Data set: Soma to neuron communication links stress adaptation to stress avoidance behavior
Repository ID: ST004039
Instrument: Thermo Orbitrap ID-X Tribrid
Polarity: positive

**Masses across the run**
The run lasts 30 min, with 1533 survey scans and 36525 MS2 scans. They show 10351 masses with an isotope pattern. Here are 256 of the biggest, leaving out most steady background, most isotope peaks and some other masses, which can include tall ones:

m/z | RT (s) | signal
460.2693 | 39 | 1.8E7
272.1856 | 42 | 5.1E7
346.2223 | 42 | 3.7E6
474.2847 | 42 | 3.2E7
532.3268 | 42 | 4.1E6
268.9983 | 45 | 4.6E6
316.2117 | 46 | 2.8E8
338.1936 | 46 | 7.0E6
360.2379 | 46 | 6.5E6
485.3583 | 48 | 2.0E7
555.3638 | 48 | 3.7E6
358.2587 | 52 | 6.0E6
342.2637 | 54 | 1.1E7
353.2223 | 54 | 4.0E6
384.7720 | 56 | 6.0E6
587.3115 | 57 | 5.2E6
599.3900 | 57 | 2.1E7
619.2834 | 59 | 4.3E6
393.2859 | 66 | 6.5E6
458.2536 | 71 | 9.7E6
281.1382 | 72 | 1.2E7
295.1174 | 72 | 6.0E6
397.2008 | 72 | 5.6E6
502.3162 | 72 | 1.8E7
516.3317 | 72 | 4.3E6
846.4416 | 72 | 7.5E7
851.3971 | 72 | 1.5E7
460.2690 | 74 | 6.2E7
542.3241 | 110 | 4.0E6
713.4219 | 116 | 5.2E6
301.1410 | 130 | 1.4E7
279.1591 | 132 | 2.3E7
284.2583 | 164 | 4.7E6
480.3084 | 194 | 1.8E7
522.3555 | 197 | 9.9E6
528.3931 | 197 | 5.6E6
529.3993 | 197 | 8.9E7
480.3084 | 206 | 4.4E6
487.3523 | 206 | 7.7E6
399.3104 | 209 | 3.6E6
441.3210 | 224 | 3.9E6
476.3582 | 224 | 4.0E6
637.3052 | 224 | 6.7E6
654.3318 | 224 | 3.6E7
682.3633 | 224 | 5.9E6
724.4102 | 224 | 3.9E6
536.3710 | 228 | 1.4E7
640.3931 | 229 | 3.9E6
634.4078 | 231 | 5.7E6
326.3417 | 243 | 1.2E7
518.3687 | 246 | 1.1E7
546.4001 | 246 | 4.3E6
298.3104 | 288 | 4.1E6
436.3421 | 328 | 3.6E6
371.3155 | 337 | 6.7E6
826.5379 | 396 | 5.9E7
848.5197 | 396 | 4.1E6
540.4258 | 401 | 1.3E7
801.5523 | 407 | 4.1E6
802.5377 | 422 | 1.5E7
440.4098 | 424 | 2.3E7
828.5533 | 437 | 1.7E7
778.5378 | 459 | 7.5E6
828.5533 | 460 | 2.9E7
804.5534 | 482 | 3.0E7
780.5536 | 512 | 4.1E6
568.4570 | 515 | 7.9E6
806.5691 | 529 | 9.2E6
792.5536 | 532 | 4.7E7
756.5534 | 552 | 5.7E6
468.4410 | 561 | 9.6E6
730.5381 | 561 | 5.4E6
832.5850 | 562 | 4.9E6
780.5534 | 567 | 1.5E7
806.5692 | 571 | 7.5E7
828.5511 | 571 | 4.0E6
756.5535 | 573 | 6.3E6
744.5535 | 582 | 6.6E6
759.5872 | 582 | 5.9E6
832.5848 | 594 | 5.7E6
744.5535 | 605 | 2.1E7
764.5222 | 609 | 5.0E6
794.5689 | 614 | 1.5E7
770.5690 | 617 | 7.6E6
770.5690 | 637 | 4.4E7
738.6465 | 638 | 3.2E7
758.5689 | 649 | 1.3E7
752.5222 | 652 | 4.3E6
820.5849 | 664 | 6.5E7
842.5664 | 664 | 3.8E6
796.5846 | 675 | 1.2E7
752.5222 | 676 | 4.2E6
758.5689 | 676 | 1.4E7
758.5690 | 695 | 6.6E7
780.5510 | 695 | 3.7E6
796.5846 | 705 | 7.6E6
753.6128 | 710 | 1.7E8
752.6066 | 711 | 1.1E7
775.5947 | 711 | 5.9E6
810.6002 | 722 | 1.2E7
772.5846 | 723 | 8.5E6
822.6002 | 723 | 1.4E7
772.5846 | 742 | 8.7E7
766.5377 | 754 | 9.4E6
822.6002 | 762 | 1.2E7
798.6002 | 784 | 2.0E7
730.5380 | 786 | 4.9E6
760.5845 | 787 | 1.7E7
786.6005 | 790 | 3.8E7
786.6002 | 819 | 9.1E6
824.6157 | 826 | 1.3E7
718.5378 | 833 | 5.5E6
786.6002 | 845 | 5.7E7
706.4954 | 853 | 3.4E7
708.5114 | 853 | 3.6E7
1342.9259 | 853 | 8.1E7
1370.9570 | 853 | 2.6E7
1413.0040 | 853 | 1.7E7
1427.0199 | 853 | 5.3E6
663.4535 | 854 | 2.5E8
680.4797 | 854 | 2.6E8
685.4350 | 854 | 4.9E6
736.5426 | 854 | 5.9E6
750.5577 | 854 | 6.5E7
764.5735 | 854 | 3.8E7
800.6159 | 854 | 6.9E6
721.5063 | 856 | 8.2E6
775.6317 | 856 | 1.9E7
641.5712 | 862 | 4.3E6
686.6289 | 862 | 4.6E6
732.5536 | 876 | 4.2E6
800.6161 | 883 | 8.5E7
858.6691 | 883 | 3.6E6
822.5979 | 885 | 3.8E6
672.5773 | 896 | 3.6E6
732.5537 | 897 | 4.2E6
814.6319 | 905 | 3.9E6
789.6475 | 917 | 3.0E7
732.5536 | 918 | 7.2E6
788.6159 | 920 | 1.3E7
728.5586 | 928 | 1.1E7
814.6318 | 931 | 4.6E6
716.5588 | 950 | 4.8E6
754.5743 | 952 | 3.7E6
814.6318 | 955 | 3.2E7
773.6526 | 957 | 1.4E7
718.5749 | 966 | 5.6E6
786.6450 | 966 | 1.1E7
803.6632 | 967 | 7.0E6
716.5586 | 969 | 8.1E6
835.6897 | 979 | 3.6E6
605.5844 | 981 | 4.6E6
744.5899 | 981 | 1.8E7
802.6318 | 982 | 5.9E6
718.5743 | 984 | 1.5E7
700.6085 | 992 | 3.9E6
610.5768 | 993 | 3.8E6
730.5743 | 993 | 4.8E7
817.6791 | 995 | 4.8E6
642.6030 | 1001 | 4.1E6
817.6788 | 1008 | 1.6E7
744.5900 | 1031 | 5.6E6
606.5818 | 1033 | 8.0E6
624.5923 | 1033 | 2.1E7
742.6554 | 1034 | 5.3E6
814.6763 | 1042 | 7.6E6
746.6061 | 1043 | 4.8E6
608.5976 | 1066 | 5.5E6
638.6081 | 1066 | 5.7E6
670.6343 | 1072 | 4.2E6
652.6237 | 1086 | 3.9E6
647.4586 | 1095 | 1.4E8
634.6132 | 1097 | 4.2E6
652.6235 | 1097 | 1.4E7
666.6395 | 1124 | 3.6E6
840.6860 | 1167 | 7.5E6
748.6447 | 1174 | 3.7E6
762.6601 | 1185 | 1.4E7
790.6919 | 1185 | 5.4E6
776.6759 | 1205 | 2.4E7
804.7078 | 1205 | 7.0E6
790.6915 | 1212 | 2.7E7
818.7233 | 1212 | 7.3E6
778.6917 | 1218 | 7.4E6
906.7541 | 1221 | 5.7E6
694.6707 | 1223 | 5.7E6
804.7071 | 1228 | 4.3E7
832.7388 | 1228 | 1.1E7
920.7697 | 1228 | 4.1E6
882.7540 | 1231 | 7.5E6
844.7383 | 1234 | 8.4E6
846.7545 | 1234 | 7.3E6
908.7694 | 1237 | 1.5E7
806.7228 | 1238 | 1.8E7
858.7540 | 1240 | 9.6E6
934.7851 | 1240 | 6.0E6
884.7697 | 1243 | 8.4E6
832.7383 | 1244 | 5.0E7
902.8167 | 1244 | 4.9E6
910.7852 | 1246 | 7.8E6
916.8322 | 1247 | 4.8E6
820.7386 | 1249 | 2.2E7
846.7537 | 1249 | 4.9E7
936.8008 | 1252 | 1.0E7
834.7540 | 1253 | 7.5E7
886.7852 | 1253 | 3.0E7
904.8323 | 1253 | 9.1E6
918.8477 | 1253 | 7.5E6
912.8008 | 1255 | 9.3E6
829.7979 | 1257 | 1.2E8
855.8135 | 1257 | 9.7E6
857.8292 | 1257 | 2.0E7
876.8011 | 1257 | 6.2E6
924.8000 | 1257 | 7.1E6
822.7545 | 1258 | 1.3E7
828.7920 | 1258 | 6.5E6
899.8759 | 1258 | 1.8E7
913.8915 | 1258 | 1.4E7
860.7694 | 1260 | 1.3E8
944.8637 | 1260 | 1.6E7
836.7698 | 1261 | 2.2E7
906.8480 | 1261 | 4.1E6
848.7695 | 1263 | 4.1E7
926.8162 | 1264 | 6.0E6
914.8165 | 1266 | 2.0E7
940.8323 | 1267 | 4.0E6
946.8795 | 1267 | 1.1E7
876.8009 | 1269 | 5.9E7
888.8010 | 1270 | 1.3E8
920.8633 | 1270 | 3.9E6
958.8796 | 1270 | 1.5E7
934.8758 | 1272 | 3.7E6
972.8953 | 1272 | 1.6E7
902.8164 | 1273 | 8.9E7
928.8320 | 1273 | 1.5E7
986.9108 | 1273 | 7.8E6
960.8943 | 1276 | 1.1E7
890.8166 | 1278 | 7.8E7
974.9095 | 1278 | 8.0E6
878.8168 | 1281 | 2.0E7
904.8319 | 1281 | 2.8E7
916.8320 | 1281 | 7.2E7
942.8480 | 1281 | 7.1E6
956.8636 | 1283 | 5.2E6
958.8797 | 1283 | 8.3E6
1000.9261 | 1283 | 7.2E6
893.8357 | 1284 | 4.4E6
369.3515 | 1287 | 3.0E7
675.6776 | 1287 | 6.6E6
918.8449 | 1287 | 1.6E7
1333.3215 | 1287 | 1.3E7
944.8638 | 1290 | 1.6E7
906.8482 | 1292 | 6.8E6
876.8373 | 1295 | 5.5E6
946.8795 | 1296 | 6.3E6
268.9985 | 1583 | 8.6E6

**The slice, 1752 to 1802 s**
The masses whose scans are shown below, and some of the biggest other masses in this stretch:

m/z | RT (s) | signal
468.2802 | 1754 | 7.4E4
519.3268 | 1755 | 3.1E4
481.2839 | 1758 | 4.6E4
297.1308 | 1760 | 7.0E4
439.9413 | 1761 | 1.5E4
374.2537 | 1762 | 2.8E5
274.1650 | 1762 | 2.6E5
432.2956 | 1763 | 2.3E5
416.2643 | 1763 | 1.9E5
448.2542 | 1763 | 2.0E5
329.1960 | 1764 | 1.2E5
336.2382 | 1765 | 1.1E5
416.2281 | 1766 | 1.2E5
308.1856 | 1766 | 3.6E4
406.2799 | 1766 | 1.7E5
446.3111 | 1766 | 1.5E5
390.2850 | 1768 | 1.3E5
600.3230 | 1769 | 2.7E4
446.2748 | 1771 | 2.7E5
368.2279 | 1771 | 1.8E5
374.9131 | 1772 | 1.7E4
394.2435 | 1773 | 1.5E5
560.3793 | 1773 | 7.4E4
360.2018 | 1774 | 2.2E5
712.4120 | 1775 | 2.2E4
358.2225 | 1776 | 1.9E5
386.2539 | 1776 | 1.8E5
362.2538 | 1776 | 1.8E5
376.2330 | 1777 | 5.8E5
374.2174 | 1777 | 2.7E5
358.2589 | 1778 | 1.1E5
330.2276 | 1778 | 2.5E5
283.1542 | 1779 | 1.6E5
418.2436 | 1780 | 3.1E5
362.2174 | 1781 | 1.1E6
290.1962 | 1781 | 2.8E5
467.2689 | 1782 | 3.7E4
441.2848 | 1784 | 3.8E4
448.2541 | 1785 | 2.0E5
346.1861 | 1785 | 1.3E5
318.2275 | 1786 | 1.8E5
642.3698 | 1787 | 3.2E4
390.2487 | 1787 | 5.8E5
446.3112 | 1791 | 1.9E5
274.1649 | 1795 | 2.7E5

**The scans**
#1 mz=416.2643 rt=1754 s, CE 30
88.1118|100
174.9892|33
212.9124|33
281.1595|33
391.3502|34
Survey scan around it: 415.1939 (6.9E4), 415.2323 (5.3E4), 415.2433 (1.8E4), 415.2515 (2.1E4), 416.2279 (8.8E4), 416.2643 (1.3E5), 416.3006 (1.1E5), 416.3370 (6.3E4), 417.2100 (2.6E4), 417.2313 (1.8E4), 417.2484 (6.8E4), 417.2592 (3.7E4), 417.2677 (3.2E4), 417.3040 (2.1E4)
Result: Ion formula probably C21H38NO7+. This ion alone may not settle the call. The spectrum may be mixed.
Annotated peaks: 281.1595: C12H25O7+; 88.1118: C5H14N+

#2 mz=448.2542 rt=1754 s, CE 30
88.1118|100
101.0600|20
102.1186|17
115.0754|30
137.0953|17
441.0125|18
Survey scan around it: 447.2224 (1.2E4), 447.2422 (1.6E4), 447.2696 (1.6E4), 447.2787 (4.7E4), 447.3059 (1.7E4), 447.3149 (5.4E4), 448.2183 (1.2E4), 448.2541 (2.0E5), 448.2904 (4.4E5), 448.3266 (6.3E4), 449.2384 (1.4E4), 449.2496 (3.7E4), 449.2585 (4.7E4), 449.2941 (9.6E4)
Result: Fragments with one fitting formula: 115.0754 C6H11O2+, 101.0600 C5H9O2+, 88.1118 C5H14N+. The spectrum may be mixed.

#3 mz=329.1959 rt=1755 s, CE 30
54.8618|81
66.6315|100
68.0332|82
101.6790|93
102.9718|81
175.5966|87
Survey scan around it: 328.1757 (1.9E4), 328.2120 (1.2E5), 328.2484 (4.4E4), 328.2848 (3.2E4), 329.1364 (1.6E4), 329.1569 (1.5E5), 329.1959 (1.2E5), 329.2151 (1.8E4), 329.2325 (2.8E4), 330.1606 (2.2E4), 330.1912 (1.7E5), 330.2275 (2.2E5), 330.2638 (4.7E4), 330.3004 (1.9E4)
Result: Ion formula probably C17H29O6+. This ion alone may not settle the call. Some main peaks are unassigned, so the spectrum may be mixed. The spectrum may be mixed.

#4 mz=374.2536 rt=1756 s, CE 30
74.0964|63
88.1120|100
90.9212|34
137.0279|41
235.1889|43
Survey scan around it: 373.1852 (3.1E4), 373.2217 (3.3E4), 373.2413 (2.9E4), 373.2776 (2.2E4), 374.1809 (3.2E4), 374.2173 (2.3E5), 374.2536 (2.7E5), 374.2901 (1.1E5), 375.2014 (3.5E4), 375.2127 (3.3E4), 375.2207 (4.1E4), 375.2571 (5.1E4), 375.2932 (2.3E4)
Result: Ion formula probably C19H36NO6+. The spectrum may be mixed.
Annotated peaks: 88.1120: C5H14N+; 74.0964: C4H12N+

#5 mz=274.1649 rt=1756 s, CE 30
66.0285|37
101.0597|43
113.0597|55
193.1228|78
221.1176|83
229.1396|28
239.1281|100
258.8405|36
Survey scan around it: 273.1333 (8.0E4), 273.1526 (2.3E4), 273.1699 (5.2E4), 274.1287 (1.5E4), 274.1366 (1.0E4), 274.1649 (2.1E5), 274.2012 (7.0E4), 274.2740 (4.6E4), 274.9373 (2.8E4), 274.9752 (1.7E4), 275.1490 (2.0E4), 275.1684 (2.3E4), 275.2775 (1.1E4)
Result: C13H24NO5+; most likely C13H20O5 as [M+NH4]+. No structure assigned.
Annotated peaks: 239.1281: C13H19O4+; 221.1176: C13H17O3+; 193.1228: C12H17O2+; 113.0597: C6H9O2+; 101.0597: C5H9O2+

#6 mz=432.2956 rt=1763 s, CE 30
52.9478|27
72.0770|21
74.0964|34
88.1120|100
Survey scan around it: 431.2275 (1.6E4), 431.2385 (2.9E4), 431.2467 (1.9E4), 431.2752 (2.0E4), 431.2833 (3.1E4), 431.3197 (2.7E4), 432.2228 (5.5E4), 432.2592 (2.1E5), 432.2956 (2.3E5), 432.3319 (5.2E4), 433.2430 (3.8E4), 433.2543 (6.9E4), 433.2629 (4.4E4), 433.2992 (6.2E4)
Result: Ion formula probably C22H42NO7+. A better scan would help confirm this. The spectrum may be mixed.
Annotated peaks: 88.1120: C5H14N+; 74.0964: C4H12N+

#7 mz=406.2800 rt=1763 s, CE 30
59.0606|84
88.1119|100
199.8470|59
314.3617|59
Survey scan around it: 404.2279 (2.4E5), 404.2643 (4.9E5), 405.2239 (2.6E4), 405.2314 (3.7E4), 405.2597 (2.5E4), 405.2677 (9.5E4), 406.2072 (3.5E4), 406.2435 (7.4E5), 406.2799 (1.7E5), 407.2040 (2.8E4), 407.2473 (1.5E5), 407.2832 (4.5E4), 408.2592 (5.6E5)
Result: Ion formula probably C20H40NO7+. A better scan would help confirm this. Some main peaks are unassigned, so the spectrum may be mixed. The spectrum may be mixed.

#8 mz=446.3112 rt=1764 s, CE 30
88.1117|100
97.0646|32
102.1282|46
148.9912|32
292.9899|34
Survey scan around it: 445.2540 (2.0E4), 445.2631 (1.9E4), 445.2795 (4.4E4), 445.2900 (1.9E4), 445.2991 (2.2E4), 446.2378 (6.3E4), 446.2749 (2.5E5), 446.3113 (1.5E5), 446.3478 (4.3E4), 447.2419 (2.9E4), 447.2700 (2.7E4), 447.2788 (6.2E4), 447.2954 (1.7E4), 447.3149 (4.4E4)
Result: Ion formula probably C23H44NO7+. A better scan would help confirm this. The spectrum may be mixed.
Annotated peaks: 102.1282: C6H16N+; 97.0646: C6H9O+; 88.1117: C5H14N+

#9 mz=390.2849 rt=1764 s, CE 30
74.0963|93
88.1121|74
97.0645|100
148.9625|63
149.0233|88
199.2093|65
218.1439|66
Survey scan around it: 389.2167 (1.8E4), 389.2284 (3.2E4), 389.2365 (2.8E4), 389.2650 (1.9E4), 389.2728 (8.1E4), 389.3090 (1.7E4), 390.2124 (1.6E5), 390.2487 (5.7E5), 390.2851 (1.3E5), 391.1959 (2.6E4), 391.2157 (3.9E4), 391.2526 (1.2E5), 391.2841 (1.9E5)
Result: Ion formula probably C20H40NO6+. This ion alone may not settle the call. The spectrum may be mixed.
Annotated peaks: 149.0233: C8H5O3+; 97.0645: C6H9O+; 88.1121: C5H14N+; 74.0963: C4H12N+

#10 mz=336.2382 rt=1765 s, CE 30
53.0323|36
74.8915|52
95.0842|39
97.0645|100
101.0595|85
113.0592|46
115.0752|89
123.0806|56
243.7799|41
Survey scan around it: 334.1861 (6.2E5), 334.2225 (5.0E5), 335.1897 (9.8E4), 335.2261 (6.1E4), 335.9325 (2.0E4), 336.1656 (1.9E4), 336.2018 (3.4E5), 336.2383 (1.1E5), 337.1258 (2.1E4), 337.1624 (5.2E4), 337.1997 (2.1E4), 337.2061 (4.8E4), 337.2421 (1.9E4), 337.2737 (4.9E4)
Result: Ion formula C16H34NO6+; adduct and structure open.
Annotated peaks: 123.0806: C8H11O+; 115.0752: C6H11O2+; 113.0592: C6H9O2+; 101.0595: C5H9O2+; 97.0645: C6H9O+

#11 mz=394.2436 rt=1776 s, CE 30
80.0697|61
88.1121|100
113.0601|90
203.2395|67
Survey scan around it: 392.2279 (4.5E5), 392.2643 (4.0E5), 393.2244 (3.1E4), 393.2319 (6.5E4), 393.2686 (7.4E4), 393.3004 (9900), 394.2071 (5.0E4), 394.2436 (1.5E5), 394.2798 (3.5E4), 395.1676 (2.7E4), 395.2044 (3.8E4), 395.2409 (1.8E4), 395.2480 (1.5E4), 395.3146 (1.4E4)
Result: Ion formula probably C18H36NO8+. This ion alone may not settle the call.
Annotated peaks: 113.0601: C6H9O2+; 88.1121: C5H14N+

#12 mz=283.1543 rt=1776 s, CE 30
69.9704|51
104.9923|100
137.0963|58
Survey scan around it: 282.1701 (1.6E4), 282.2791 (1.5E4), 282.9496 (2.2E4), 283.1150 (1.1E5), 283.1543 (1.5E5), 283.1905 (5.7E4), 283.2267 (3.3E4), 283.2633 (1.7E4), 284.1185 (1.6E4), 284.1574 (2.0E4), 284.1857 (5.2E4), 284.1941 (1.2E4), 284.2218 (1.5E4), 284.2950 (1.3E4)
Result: Ion formula C15H23O5+; adduct and structure open. May be an in-source fragment. Some main peaks are unassigned, so the spectrum may be mixed. The spectrum may be mixed.

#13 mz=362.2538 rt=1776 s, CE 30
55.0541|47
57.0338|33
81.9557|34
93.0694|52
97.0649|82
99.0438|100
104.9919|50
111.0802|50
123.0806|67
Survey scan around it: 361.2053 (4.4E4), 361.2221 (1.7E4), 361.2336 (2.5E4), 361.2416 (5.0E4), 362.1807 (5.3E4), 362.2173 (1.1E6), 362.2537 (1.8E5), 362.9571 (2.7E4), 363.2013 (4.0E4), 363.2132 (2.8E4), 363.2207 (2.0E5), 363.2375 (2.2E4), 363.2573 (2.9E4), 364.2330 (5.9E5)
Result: Ion formula probably C18H36NO6+. The spectrum may be mixed.
Annotated peaks: 123.0806: C8H11O+; 111.0802: C7H11O+; 99.0438: C5H7O2+; 97.0649: C6H9O+; 93.0694: C7H9+; 57.0338: C3H5O+; 55.0541: C4H7+

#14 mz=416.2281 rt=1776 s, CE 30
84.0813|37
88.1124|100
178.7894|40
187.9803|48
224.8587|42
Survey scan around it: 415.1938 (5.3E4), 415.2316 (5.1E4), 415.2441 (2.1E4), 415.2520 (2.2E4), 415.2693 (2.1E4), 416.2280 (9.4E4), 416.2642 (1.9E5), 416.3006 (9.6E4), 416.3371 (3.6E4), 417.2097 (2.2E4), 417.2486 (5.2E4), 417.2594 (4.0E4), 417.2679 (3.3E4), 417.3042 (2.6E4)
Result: Ion formula probably C20H34NO8+. This ion alone may not settle the call. The spectrum may be mixed.
Annotated peaks: 88.1124: C5H14N+; 84.0813: C5H10N+

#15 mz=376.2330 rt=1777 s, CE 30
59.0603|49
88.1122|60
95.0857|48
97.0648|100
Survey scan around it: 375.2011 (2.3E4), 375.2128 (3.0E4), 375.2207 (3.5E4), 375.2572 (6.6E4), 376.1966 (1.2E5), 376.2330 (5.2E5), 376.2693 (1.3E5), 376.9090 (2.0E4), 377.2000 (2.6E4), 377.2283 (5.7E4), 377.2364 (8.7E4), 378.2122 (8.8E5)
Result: Ion formula probably C18H34NO7+. A better scan would help confirm this.
Annotated peaks: 97.0648: C6H9O+; 95.0857: C7H11+; 88.1122: C5H14N+

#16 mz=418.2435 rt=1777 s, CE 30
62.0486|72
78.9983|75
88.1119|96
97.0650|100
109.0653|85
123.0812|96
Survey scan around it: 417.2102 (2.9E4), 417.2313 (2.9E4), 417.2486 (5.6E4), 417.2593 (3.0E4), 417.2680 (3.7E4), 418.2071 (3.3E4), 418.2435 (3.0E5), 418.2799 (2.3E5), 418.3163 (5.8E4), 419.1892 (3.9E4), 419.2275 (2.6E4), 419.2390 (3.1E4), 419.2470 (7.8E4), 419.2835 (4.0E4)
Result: Ion formula probably C20H36NO8+. A better scan would help confirm this. The spectrum may be mixed.
Annotated peaks: 123.0812: C8H11O+; 109.0653: C7H9O+; 97.0650: C6H9O+; 88.1119: C5H14N+

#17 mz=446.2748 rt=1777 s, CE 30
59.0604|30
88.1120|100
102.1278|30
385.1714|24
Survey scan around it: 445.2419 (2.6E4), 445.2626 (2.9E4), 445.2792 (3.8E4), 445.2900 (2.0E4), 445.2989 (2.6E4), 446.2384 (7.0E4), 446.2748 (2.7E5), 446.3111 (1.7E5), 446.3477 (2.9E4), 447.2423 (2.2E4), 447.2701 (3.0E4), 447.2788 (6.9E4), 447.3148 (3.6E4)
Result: Ion formula probably C22H40NO8+. A better scan would help confirm this. The spectrum may be mixed.
Annotated peaks: 102.1278: C6H16N+; 88.1120: C5H14N+

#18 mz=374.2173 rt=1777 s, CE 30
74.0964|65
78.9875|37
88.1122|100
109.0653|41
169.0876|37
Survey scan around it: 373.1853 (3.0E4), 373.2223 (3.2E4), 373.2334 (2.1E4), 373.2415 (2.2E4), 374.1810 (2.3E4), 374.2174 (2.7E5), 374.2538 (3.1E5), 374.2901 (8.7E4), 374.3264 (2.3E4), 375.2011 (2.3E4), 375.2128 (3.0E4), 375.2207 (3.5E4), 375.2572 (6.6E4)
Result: Ion formula probably C18H32NO7+. A better scan would help confirm this. The spectrum may be mixed.
Annotated peaks: 169.0876: C12H11N+•; 109.0653: C7H9O+; 88.1122: C5H14N+; 74.0964: C4H12N+

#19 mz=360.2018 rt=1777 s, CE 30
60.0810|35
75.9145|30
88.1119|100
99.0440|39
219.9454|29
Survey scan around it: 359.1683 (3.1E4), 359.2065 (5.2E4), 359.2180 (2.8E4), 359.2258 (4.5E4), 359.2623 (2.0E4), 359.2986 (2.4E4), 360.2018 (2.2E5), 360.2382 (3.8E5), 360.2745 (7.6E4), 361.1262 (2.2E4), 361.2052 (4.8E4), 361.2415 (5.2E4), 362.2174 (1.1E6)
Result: Ion formula probably C17H30NO7+. A better scan would help confirm this. The spectrum may be mixed.
Annotated peaks: 99.0440: C5H7O2+; 88.1119: C5H14N+; 60.0810: C3H10N+

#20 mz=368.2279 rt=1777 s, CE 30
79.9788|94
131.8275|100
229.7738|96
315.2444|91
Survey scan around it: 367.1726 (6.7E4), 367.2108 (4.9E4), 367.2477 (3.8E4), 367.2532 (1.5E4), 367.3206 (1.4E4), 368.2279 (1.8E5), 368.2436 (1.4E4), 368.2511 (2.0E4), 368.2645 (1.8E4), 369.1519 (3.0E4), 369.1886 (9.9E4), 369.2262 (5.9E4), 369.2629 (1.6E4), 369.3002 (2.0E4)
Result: Ion formula probably C16H34NO8+. This ion alone may not settle the call. Some main peaks are unassigned, so the spectrum may be mixed.

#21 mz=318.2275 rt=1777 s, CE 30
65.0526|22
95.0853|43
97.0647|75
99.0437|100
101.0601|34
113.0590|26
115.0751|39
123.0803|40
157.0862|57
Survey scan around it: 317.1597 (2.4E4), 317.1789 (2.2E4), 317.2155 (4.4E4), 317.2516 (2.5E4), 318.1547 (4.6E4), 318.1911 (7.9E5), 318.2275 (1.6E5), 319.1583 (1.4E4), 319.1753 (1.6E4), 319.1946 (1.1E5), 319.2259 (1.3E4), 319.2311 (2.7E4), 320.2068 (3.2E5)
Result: Ion formula probably C16H32NO5+. The spectrum may be mixed.
Annotated peaks: 157.0862: C8H13O3+; 123.0803: C8H11O+; 115.0751: C6H11O2+; 113.0590: C6H9O2+; 101.0601: C5H9O2+; 99.0437: C5H7O2+; 97.0647: C6H9O+; 95.0853: C7H11+

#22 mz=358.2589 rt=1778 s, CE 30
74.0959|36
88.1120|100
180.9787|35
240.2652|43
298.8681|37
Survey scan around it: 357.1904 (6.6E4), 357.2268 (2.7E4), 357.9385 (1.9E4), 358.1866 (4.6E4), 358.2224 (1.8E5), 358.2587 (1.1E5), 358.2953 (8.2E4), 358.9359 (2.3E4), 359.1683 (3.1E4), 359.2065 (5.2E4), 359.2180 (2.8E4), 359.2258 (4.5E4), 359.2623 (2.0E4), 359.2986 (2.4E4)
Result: Ion formula C19H36NO5+; adduct and structure open. A better scan would help confirm this. The spectrum may be mixed.
Annotated peaks: 88.1120: C5H14N+; 74.0959: C4H12N+

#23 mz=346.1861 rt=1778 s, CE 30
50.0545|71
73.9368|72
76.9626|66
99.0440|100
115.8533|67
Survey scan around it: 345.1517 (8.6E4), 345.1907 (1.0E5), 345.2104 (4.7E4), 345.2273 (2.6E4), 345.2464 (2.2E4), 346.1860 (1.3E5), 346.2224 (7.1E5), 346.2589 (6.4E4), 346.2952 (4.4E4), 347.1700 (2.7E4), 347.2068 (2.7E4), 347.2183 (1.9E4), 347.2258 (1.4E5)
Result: Ion formula C16H28NO7+; adduct and structure open. A better scan would help confirm this. Some main peaks are unassigned, so the spectrum may be mixed. The spectrum may be mixed.

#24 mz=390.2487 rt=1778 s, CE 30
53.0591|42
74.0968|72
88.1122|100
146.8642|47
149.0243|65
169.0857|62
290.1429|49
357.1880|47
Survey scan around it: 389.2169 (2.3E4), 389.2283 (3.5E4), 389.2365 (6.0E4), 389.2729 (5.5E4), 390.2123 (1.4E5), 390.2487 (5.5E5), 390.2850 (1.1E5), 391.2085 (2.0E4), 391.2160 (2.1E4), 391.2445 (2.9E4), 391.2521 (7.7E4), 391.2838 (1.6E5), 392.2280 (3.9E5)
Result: Ion formula probably C19H36NO7+. A better scan would help confirm this.

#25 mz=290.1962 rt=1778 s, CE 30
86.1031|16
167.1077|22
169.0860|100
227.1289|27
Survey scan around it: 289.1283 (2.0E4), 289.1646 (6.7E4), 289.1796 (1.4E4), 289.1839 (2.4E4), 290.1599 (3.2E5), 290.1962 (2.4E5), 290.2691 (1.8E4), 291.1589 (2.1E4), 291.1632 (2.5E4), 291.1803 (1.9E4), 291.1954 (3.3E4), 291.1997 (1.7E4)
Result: Ion formula probably C14H28NO5+. A better scan would help confirm this. Some main peaks are unassigned, so the spectrum may be mixed. The spectrum may be mixed.

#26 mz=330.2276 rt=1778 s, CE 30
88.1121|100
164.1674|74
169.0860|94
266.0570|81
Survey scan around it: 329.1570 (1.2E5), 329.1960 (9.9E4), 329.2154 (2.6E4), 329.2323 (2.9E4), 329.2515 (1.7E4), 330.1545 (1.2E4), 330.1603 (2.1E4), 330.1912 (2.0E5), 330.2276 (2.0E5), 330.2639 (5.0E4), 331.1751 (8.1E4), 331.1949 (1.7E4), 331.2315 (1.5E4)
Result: Ion formula probably C17H32NO5+. The spectrum may be mixed.
Annotated peaks: 169.0860: C9H13O3+; 88.1121: C5H14N+

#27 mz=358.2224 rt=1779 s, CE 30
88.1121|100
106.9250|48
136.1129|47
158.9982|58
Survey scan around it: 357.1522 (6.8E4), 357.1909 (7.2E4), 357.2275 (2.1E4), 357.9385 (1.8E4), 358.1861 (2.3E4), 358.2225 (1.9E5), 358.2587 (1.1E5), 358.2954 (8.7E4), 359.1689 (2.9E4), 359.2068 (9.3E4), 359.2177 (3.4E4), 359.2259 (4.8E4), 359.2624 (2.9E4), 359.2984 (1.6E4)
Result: Ion formula probably C18H32NO6+. A better scan would help confirm this. The spectrum may be mixed.

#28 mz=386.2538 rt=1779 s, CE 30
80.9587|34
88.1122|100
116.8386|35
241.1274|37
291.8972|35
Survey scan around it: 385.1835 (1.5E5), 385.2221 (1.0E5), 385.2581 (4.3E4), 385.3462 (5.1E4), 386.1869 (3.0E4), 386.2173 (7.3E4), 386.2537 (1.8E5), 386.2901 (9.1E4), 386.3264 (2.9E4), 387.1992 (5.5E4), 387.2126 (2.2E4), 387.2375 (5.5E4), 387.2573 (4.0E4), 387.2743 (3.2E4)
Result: Ion formula probably C20H36NO6+. A better scan would help confirm this. Some main peaks are unassigned, so the spectrum may be mixed. The spectrum may be mixed.

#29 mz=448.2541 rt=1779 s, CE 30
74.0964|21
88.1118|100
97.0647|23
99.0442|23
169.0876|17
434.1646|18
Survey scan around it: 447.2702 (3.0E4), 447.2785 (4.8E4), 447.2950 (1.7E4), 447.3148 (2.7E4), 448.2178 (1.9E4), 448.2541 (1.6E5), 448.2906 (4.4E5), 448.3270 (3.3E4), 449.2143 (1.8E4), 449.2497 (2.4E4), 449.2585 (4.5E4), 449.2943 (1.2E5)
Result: Fragments with one fitting formula: 99.0442 C5H7O2+, 97.0647 C6H9O+, 88.1118 C5H14N+, 74.0964 C4H12N+. The spectrum may be mixed.

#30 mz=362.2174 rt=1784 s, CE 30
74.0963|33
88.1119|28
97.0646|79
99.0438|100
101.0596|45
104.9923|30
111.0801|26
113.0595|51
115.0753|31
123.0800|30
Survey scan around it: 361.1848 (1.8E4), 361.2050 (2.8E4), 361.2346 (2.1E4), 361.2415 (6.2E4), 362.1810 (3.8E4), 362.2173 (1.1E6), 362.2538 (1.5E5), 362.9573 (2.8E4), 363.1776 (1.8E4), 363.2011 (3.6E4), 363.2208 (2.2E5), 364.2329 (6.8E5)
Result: Ion formula probably C17H32NO7+.
Annotated peaks: 123.0800: C8H11O+; 115.0753: C6H11O2+; 113.0595: C6H9O2+; 111.0801: C7H11O+; 101.0596: C5H9O2+; 99.0438: C5H7O2+; 97.0646: C6H9O+; 88.1119: C5H14N+; 74.0963: C4H12N+
Chance of each structure for C17H28O7 [M+NH4]+: Monic acid A, CC(=CC(=O)O)CC1OCC(CC2OC2C(C)C(C)O)C(O)C1O, p=13%; CC(=CC(=O)O)C(O)C1OCC(CC=CC(C)C(C)O)C(O)C1O, p=4%; other, p=83%

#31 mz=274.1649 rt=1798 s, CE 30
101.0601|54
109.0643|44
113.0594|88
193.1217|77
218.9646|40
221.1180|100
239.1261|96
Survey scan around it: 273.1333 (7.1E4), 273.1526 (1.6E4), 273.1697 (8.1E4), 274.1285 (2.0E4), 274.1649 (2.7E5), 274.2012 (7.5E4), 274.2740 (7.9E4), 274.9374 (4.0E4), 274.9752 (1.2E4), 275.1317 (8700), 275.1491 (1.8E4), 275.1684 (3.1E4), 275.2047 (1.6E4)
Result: C13H24NO5+; most likely C13H20O5 as [M+NH4]+. No structure assigned.
Annotated peaks: 193.1217: C12H17O2+; 113.0594: C6H9O2+; 109.0643: C7H9O+; 101.0601: C5H9O2+

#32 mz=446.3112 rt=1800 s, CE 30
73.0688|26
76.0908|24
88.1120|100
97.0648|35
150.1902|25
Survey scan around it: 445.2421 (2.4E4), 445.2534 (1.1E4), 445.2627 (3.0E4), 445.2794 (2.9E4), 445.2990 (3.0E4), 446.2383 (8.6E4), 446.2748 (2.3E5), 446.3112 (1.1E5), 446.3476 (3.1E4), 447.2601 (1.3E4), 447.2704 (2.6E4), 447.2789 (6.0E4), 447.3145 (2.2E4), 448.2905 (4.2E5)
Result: Fragments with one fitting formula: 97.0648 C6H9O+, 88.1120 C5H14N+. Formula candidates: C23H44NO7+ 0.34. The spectrum may be mixed.

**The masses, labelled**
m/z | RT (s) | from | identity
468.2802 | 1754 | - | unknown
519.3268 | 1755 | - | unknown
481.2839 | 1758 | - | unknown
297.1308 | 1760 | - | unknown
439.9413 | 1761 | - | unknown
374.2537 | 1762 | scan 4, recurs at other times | tentatively C19H36NO6+ (the spectrum may be mixed) (perhaps background, or a peak's tail)
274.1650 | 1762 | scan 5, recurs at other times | probably C13H20O5 [M+NH4]+ (perhaps background, or a peak's tail)
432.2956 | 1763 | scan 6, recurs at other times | tentatively C22H42NO7+ (the spectrum may be mixed) (perhaps background, or a peak's tail)
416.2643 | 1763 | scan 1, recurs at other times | tentatively C21H38NO7+ (the spectrum may be mixed) (perhaps background, or a peak's tail)
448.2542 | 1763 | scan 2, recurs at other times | unknown (perhaps background, or a peak's tail)
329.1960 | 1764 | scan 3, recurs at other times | tentatively C17H29O6+ (the spectrum may be mixed) (perhaps background, or a peak's tail)
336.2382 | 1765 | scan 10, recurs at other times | C16H34NO6+ (perhaps background, or a peak's tail)
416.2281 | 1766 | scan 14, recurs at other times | tentatively C20H34NO8+ (the spectrum may be mixed) (perhaps background, or a peak's tail)
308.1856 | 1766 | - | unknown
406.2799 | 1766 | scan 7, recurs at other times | tentatively C20H40NO7+ (the spectrum may be mixed) (perhaps background, or a peak's tail)
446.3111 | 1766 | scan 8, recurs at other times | tentatively C23H44NO7+ (the spectrum may be mixed) (perhaps background, or a peak's tail)
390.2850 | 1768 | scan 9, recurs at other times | tentatively C20H40NO6+ (the spectrum may be mixed) (perhaps background, or a peak's tail)
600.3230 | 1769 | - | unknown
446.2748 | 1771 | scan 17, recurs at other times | tentatively C22H40NO8+ (the spectrum may be mixed) (perhaps background, or a peak's tail)
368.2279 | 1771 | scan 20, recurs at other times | tentatively C16H34NO8+ (the spectrum may be mixed) (perhaps background, or a peak's tail)
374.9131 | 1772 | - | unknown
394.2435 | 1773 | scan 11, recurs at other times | tentatively C18H36NO8+ (perhaps background, or a peak's tail)
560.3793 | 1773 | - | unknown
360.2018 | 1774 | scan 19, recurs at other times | tentatively C17H30NO7+ (the spectrum may be mixed) (perhaps background, or a peak's tail)
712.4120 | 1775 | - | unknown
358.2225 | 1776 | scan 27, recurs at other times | tentatively C18H32NO6+ (the spectrum may be mixed) (perhaps background, or a peak's tail)
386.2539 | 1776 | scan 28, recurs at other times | tentatively C20H36NO6+ (the spectrum may be mixed) (perhaps background, or a peak's tail)
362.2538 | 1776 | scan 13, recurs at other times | tentatively C18H36NO6+ (the spectrum may be mixed) (perhaps background, or a peak's tail)
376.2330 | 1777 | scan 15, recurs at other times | tentatively C18H34NO7+ (perhaps background, or a peak's tail)
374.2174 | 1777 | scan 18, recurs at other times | tentatively C18H32NO7+ (the spectrum may be mixed) (perhaps background, or a peak's tail)
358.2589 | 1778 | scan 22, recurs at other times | probably C19H36NO5+ (the spectrum may be mixed) (perhaps background, or a peak's tail)
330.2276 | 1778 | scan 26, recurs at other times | tentatively C17H32NO5+ (the spectrum may be mixed) (perhaps background, or a peak's tail)
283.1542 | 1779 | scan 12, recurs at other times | probably C15H23O5+ (the spectrum may be mixed) (perhaps background, or a peak's tail)
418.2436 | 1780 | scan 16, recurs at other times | tentatively C20H36NO8+ (the spectrum may be mixed) (perhaps background, or a peak's tail)
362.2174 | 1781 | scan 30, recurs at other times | tentatively C17H32NO7+ (perhaps background, or a peak's tail)
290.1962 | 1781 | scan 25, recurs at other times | tentatively C14H28NO5+ (the spectrum may be mixed) (perhaps background, or a peak's tail)
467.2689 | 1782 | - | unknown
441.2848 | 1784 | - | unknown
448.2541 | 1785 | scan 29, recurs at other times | unknown (perhaps background, or a peak's tail)
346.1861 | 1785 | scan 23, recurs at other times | probably C16H28NO7+ (the spectrum may be mixed) (perhaps background, or a peak's tail)
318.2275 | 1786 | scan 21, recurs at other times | tentatively C16H32NO5+ (the spectrum may be mixed) (perhaps background, or a peak's tail)
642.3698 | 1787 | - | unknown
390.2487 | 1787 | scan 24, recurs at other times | tentatively C19H36NO7+ (perhaps background, or a peak's tail)
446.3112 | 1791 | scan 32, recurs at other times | unknown (perhaps background, or a peak's tail)
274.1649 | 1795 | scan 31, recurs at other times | probably C13H20O5 [M+NH4]+ (perhaps background, or a peak's tail)